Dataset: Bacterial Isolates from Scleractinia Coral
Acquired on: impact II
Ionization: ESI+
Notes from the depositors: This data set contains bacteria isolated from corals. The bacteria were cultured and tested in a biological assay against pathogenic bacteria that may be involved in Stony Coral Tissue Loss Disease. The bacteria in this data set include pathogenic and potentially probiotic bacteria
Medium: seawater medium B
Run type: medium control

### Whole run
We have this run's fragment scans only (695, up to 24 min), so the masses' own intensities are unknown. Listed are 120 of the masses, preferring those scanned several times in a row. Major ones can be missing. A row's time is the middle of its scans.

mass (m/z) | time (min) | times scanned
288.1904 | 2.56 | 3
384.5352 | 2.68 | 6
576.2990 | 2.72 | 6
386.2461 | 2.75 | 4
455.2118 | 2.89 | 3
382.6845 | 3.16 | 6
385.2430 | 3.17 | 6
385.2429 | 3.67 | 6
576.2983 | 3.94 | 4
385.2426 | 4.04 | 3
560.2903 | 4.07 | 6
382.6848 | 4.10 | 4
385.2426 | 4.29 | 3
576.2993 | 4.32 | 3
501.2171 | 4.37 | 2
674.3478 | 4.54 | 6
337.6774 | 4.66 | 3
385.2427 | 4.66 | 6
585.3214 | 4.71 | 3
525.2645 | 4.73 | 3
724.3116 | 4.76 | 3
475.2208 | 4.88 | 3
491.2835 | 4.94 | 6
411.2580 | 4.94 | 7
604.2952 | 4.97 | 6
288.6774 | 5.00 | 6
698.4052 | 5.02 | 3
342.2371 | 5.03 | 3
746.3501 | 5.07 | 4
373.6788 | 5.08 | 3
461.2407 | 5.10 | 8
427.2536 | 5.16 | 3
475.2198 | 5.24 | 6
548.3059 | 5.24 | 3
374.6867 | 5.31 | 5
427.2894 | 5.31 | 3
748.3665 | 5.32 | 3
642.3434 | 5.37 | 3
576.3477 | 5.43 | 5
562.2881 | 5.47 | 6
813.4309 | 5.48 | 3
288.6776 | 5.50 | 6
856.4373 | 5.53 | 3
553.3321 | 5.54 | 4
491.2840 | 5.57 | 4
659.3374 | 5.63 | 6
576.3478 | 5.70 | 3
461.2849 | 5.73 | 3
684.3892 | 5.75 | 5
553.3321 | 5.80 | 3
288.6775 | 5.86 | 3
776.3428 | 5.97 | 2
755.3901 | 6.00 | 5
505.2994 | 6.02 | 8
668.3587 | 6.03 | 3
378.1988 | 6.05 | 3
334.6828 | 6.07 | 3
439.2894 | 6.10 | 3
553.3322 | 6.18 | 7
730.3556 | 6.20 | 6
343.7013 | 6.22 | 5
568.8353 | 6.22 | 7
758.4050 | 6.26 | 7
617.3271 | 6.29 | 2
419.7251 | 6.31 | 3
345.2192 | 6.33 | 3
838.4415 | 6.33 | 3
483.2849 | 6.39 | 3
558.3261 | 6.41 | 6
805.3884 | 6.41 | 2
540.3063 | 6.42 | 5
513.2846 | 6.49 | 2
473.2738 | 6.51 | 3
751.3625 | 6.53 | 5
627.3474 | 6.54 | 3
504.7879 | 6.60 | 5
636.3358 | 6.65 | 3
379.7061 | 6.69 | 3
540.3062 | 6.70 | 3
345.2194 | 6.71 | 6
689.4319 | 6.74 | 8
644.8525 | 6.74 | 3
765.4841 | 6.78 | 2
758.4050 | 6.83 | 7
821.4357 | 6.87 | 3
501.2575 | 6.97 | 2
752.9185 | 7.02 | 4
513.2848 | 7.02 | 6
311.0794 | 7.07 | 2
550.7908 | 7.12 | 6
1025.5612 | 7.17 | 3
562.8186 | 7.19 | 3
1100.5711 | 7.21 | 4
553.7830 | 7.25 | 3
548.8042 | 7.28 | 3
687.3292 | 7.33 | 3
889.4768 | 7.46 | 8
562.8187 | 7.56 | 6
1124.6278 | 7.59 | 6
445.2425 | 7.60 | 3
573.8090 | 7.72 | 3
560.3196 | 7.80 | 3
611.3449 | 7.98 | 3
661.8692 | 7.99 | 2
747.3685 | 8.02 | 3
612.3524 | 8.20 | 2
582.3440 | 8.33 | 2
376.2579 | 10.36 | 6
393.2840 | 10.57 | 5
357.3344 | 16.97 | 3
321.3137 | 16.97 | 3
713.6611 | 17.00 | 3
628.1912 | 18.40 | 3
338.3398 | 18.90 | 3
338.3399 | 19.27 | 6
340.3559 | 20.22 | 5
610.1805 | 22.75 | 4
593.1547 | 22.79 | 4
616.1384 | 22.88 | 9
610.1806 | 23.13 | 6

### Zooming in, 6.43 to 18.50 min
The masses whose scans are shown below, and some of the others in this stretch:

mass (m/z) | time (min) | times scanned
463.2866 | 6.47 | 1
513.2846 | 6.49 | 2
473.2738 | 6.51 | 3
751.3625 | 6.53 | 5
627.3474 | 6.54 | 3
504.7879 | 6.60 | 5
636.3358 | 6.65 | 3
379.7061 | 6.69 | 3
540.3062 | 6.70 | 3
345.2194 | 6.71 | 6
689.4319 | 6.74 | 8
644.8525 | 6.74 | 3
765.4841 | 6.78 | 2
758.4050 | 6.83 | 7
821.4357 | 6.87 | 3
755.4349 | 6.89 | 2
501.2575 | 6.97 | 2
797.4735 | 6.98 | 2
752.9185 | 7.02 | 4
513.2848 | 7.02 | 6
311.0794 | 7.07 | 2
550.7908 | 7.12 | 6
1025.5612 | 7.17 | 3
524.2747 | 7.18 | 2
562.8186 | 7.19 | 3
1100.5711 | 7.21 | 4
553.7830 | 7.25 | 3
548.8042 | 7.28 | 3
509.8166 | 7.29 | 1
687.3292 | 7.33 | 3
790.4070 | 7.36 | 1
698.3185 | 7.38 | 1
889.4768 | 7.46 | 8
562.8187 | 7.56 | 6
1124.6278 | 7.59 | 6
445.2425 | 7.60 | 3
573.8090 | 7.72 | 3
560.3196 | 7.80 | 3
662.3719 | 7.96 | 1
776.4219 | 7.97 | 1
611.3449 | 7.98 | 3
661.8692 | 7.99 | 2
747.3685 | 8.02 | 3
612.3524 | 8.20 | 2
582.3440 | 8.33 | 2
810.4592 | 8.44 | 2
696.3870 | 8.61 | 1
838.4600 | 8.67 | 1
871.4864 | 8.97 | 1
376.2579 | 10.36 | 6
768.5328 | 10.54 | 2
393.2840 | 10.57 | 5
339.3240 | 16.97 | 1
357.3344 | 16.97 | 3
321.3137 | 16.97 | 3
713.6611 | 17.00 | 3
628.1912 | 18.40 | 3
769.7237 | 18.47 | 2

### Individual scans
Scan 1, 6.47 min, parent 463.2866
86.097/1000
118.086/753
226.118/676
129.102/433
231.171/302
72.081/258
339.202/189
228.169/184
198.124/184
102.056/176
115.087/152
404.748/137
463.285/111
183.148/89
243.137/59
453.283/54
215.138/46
Fragments with one fitting formula: 118.086 C5H12NO2+, 115.087 C5H11N2O+, 102.056 C4H8NO2+, 86.097 C5H12N+, 72.081 C4H10N+.

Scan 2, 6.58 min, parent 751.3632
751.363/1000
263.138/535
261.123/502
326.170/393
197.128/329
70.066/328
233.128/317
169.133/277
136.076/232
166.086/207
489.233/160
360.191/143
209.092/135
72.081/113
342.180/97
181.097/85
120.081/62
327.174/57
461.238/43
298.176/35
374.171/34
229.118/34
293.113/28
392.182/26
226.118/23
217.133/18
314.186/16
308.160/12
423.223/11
Likely CC(C)C(NC(=O)C1CCCN1C(=O)C(N)Cc1ccc(O)cc1)C(=O)NC(CCC(=O)O)C(=O)N1CCCC1C(=O)NC(Cc1ccccc1)C(=O)O or a close isomer (C38H50N6O10, [M+H]+). Confidence 0.71.
Peak assignments: 70.066 C4H8N+ | 72.081 C4H10N+ | 120.081 C8H10N+ | 136.076 C8H10NO+ | 166.086 C9H12NO2+ | 169.133 C9H17N2O+ | 181.097 C9H13N2O2+ | 197.128 C10H17N2O2+ | 209.092 C10H13N2O3+ | 226.118 C10H16N3O3+ | 233.128 C13H17N2O2+ | 261.123 C14H17N2O3+ | 263.138 C14H19N2O3+ | 298.176 C14H24N3O4+ | 326.170 C15H24N3O5+ | 342.180 C19H24N3O3+ | 360.191 C19H26N3O4+ | 374.171 C19H24N3O5+ | 392.182 C19H26N3O6+ | 751.363 C38H51N6O10+ (precursor)

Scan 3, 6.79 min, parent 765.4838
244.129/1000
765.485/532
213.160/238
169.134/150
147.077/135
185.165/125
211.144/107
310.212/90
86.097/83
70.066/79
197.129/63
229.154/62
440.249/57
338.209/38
C37H65N8O9+; most likely C37H64N8O9 as [M+H]+. No structure assigned. Confidence 0.76.
Peak assignments: 70.066 C4H8N+ | 86.097 C5H12N+ | 147.077 C5H11N2O3+ | 169.134 C9H17N2O+ | 185.165 C10H21N2O+ | 197.129 C10H17N2O2+ | 211.144 C11H19N2O2+ | 213.160 C11H21N2O2+ | 229.154 C11H21N2O3+ | 310.212 C16H28N3O3+ | 440.249 C20H34N5O6+ | 765.485 C37H65N8O9+ (precursor)

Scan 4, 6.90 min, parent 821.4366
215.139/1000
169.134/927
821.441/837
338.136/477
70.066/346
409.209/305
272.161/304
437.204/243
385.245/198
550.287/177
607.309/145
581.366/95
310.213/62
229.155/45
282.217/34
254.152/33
C38H61N8O12+; most likely C38H60N8O12 as [M+H]+. No structure assigned. This scan alone may not settle the call. Confidence 0.87.
Structure candidates for C38H60N8O12 [M+H]+, most likely first: 0.15 CC(C)CC(NC(=O)C(NC(=O)C1CCCN1C(=O)C(CCC(=O)O)NC(=O)C1CCC(=O)N1)C(C)C)C(=O)NCC(=O)N1CCCC1C(=O)NC(C(=O)O)C(C)C (in silico) | 0.85 something else
Peak assignments: 70.066 C4H8N+ | 169.134 C9H17N2O+ | 215.139 C10H19N2O3+ | 229.155 C11H21N2O3+ | 310.213 C16H28N3O3+ | 821.441 C38H61N8O12+ (precursor)

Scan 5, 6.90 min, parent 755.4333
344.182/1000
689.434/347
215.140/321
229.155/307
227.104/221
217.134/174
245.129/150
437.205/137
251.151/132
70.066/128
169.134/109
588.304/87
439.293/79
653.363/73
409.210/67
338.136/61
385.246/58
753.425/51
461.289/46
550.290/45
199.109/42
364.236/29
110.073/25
Fragments with one fitting formula: 169.134 C9H17N2O+, 70.066 C4H8N+.

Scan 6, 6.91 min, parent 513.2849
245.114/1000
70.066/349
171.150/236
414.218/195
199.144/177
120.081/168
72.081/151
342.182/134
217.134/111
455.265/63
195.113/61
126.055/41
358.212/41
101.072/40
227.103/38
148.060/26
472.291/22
Fragments with one fitting formula: 171.150 C9H19N2O+, 120.081 C8H10N+, 72.081 C4H10N+, 70.066 C4H8N+.

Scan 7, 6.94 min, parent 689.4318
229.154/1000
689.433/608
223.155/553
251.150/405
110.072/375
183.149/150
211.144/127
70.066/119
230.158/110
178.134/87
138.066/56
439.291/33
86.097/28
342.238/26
Tentatively CC(C)CC(NC(=O)C1CCCN1C(=O)C(CC(C)C)NC(=O)C1CCCN1C(=O)C(CC(C)C)NC(=O)C(N)Cc1cnc[nH]1)C(=O)O or a related isomer (C34H56N8O7, [M+H]+). Confidence 0.51.
Structure candidates for C34H56N8O7 [M+H]+, most likely first: 0.31 CC(C)CC(NC(=O)C1CCCN1C(=O)C(CC(C)C)NC(=O)C1CCCN1C(=O)C(CC(C)C)NC(=O)C(N)Cc1cnc[nH]1)C(=O)O | 0.04 CC(C)CC(N)C(=O)NC(Cc1cnc[nH]1)C(=O)NC(CC(C)C)C(=O)N1CCCC1C(=O)NC(CC(C)C)C(=O)N1CCCC1C(=O)O | 0.65 something else
Peak assignments: 70.066 C4H8N+ | 110.072 C5H8N3+ | 138.066 C6H8N3O+ | 178.134 C10H16N3+ | 183.149 C10H19N2O+ | 211.144 C11H19N2O2+ | 229.154 C11H21N2O3+ | 689.433 C34H57N8O7+ (precursor)

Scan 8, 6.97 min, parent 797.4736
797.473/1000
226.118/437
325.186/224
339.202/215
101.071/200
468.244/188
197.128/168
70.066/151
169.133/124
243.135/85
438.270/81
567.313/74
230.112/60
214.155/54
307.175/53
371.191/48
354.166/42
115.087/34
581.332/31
Tentative composition C37H65N8O11+. Confidence 0.59.
Peak assignments: 70.066 C4H8N+ | 101.071 C4H9N2O+ | 115.087 C5H11N2O+ | 169.133 C9H17N2O+ | 197.128 C10H17N2O2+ | 214.155 C10H20N3O2+ | 226.118 C10H16N3O3+ | 797.473 C37H65N8O11+ (precursor)

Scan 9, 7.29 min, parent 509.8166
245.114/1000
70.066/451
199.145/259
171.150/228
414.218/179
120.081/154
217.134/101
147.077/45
Fragments with one fitting formula: 171.150 C9H19N2O+, 120.081 C8H10N+, 70.066 C4H8N+.

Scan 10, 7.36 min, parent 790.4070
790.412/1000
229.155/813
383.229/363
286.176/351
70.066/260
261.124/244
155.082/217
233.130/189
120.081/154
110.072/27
Likely CCC(C)C(NC(=O)C1CCCN1C(=O)CNC(=O)C1CCCN1C(=O)C(Cc1ccccc1)NC(=O)C1CCCN1C(=O)C(N)Cc1ccc(O)cc1)C(=O)O or a close isomer (C41H55N7O9, [M+H]+). Confidence 0.73.
Peak assignments: 70.066 C4H8N+ | 120.081 C8H10N+ | 155.082 C7H11N2O2+ | 229.155 C11H21N2O3+ | 233.130 C13H17N2O2+ | 261.124 C14H17N2O3+ | 790.412 C41H56N7O9+ (precursor)

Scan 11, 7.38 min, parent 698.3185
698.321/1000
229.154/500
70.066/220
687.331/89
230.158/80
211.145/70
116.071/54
Fragments with one fitting formula: 116.071 C5H10NO2+, 70.066 C4H8N+.

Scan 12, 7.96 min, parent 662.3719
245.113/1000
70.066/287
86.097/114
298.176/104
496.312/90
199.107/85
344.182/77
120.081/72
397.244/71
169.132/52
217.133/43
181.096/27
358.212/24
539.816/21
Fragments with one fitting formula: 120.081 C8H10N+, 86.097 C5H12N+, 70.066 C4H8N+.

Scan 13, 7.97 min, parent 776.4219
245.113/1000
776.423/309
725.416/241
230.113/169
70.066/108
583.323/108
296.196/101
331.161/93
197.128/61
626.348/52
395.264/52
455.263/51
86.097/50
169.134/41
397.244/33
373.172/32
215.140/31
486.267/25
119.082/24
Fragments with one fitting formula: 86.097 C5H12N+, 70.066 C4H8N+.

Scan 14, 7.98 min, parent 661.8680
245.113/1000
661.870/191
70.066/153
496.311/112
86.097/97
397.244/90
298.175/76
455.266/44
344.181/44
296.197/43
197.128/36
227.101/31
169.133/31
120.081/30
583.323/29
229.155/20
Fragments with one fitting formula: 86.097 C5H12N+, 70.066 C4H8N+.

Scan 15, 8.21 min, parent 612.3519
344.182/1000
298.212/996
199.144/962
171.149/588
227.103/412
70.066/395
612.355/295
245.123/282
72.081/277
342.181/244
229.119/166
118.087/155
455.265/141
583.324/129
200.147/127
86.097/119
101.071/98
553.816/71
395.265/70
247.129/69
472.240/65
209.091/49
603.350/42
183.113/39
Fragments with one fitting formula: 118.087 C5H12NO2+, 101.071 C4H9N2O+, 86.097 C5H12N+, 72.081 C4H10N+, 70.066 C4H8N+.

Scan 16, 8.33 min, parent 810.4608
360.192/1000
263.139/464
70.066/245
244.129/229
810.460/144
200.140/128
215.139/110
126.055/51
Fragments with one fitting formula: 126.055 C6H8NO2+, 70.066 C4H8N+.

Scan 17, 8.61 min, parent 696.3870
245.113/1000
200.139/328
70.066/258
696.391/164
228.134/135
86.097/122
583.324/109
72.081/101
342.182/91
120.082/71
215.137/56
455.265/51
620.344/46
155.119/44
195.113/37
Fragments with one fitting formula: 120.082 C8H10N+, 86.097 C5H12N+, 72.081 C4H10N+, 70.066 C4H8N+.

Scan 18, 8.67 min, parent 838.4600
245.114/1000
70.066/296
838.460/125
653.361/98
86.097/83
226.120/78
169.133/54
Fragments with one fitting formula: 86.097 C5H12N+, 70.066 C4H8N+.

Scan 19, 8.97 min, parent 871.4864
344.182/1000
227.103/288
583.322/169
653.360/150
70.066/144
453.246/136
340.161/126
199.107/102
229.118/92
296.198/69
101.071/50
Fragments with one fitting formula: 101.071 C4H9N2O+, 70.066 C4H8N+.

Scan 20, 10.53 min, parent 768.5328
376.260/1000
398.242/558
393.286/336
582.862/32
Tentative composition C42H70N7O6+. This ion alone may not settle the call. Confidence 0.60.
Peak assignments: 376.260 C21H34N3O3+ | 393.286 C21H37N4O3+

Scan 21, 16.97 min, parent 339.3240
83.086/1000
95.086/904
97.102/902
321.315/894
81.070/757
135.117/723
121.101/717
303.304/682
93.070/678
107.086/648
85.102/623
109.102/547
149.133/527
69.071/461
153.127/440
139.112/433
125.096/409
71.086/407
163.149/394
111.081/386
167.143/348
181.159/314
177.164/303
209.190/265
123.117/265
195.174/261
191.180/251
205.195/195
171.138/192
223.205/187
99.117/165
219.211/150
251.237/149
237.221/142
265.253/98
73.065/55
Tentative composition C22H43O2+. This scan alone may not settle the call. Confidence 0.86.
Peak assignments: 69.071 C5H9+ | 71.086 C5H11+ | 73.065 C4H9O+ | 81.070 C6H9+ | 83.086 C6H11+ | 85.102 C6H13+ | 93.070 C7H9+ | 95.086 C7H11+ | 97.102 C7H13+ | 99.117 C7H15+ | 107.086 C8H11+ | 109.102 C8H13+ | 111.081 C7H11O+ | 121.101 C9H13+ | 123.117 C9H15+ | 125.096 C8H13O+ | 135.117 C10H15+ | 139.112 C9H15O+ | 149.133 C11H17+ | 153.127 C10H17O+ | 163.149 C12H19+ | 167.143 C11H19O+ | 171.138 C10H19O2+ | 177.164 C13H21+ | 181.159 C12H21O+ | 195.174 C13H23O+ | 209.190 C14H25O+ | 223.205 C15H27O+ | 237.221 C16H29O+ | 251.237 C17H31O+ | 265.253 C18H33O+ | 303.304 C22H39+ | 321.315 C22H41O+

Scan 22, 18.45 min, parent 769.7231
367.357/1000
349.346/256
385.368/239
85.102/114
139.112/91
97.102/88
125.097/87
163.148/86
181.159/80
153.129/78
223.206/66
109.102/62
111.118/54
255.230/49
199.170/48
Tentative composition C48H97O6+. Confidence 0.51.
Peak assignments: 85.102 C6H13+ | 97.102 C7H13+ | 109.102 C8H13+ | 125.097 C8H13O+ | 139.112 C9H15O+ | 163.148 C12H19+ | 181.159 C12H21O+ | 199.170 C12H23O2+ | 223.206 C15H27O+ | 255.230 C16H31O2+ | 349.346 C24H45O+ | 367.357 C24H47O2+ | 385.368 C24H49O3+

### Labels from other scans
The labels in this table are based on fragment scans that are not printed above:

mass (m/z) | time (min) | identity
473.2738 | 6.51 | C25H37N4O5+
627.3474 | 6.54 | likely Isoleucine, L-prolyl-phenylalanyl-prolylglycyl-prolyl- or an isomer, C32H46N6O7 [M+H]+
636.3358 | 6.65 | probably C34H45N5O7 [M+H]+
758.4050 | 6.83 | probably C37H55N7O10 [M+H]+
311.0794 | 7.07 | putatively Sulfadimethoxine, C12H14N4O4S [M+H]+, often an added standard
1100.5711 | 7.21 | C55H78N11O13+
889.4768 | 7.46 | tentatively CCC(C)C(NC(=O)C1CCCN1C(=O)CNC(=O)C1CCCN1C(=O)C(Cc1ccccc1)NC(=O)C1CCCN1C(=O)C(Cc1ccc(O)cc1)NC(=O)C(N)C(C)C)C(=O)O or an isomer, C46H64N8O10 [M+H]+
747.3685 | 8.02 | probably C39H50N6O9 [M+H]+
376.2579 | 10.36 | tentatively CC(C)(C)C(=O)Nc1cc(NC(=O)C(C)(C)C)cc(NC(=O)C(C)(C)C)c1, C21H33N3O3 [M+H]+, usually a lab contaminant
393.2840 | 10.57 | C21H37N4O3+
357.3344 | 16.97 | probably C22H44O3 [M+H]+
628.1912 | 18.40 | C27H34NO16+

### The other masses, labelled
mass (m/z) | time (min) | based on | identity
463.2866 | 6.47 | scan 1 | unlabelled
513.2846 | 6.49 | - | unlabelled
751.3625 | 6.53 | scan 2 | likely CC(C)C(NC(=O)C1CCCN1C(=O)C(N)Cc1ccc(O)cc1)C(=O)NC(CCC(=O)O)C(=O)N1CCCC1C(=O)NC(Cc1ccccc1)C(=O)O or an isomer, C38H50N6O10 [M+H]+
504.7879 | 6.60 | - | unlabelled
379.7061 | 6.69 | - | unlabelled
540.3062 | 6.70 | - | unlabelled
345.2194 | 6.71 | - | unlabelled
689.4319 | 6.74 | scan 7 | tentatively CC(C)CC(NC(=O)C1CCCN1C(=O)C(CC(C)C)NC(=O)C1CCCN1C(=O)C(CC(C)C)NC(=O)C(N)Cc1cnc[nH]1)C(=O)O or an isomer, C34H56N8O7 [M+H]+
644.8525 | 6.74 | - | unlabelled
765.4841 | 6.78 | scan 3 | probably C37H64N8O9 [M+H]+
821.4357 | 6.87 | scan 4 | probably C38H60N8O12 [M+H]+
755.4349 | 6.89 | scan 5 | unlabelled
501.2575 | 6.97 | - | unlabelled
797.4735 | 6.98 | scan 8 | tentatively C37H65N8O11+
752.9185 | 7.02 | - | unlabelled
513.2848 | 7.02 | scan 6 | unlabelled
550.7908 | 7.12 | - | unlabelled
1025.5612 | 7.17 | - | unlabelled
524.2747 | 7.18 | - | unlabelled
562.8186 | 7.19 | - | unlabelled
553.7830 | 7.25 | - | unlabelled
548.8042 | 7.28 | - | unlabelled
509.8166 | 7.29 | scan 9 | unlabelled
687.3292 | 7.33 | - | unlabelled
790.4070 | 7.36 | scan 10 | likely CCC(C)C(NC(=O)C1CCCN1C(=O)CNC(=O)C1CCCN1C(=O)C(Cc1ccccc1)NC(=O)C1CCCN1C(=O)C(N)Cc1ccc(O)cc1)C(=O)O or an isomer, C41H55N7O9 [M+H]+
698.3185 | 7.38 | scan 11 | unlabelled
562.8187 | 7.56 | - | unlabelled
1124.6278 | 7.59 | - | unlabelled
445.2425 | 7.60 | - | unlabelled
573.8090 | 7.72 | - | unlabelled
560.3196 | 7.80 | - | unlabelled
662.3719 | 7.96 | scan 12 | unlabelled
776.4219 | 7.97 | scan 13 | unlabelled
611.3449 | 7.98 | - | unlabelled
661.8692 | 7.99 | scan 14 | unlabelled
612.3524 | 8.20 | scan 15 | unlabelled
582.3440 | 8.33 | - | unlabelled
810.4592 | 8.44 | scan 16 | unlabelled
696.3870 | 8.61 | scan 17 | unlabelled
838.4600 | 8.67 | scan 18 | unlabelled
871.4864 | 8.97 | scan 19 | unlabelled
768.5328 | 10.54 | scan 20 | tentatively C42H70N7O6+
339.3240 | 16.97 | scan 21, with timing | probably [M+H-H2O]+ of the molecule that gives 357.3344 (C22H44O3)
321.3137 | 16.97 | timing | probably [M+H-2H2O]+ of the molecule that gives 357.3344 (C22H44O3)
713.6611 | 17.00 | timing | probably [2M+H]+ of the molecule that gives 357.3344 (C22H44O3)
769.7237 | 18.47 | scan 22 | tentatively C48H97O6+

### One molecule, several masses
- At 16.97 min, 4 masses probably come from one molecule, C22H44O3: 357.3344 [M+H]+, 339.3240 [M+H-H2O]+, 321.3137 [M+H-2H2O]+ and 713.6611 [2M+H]+.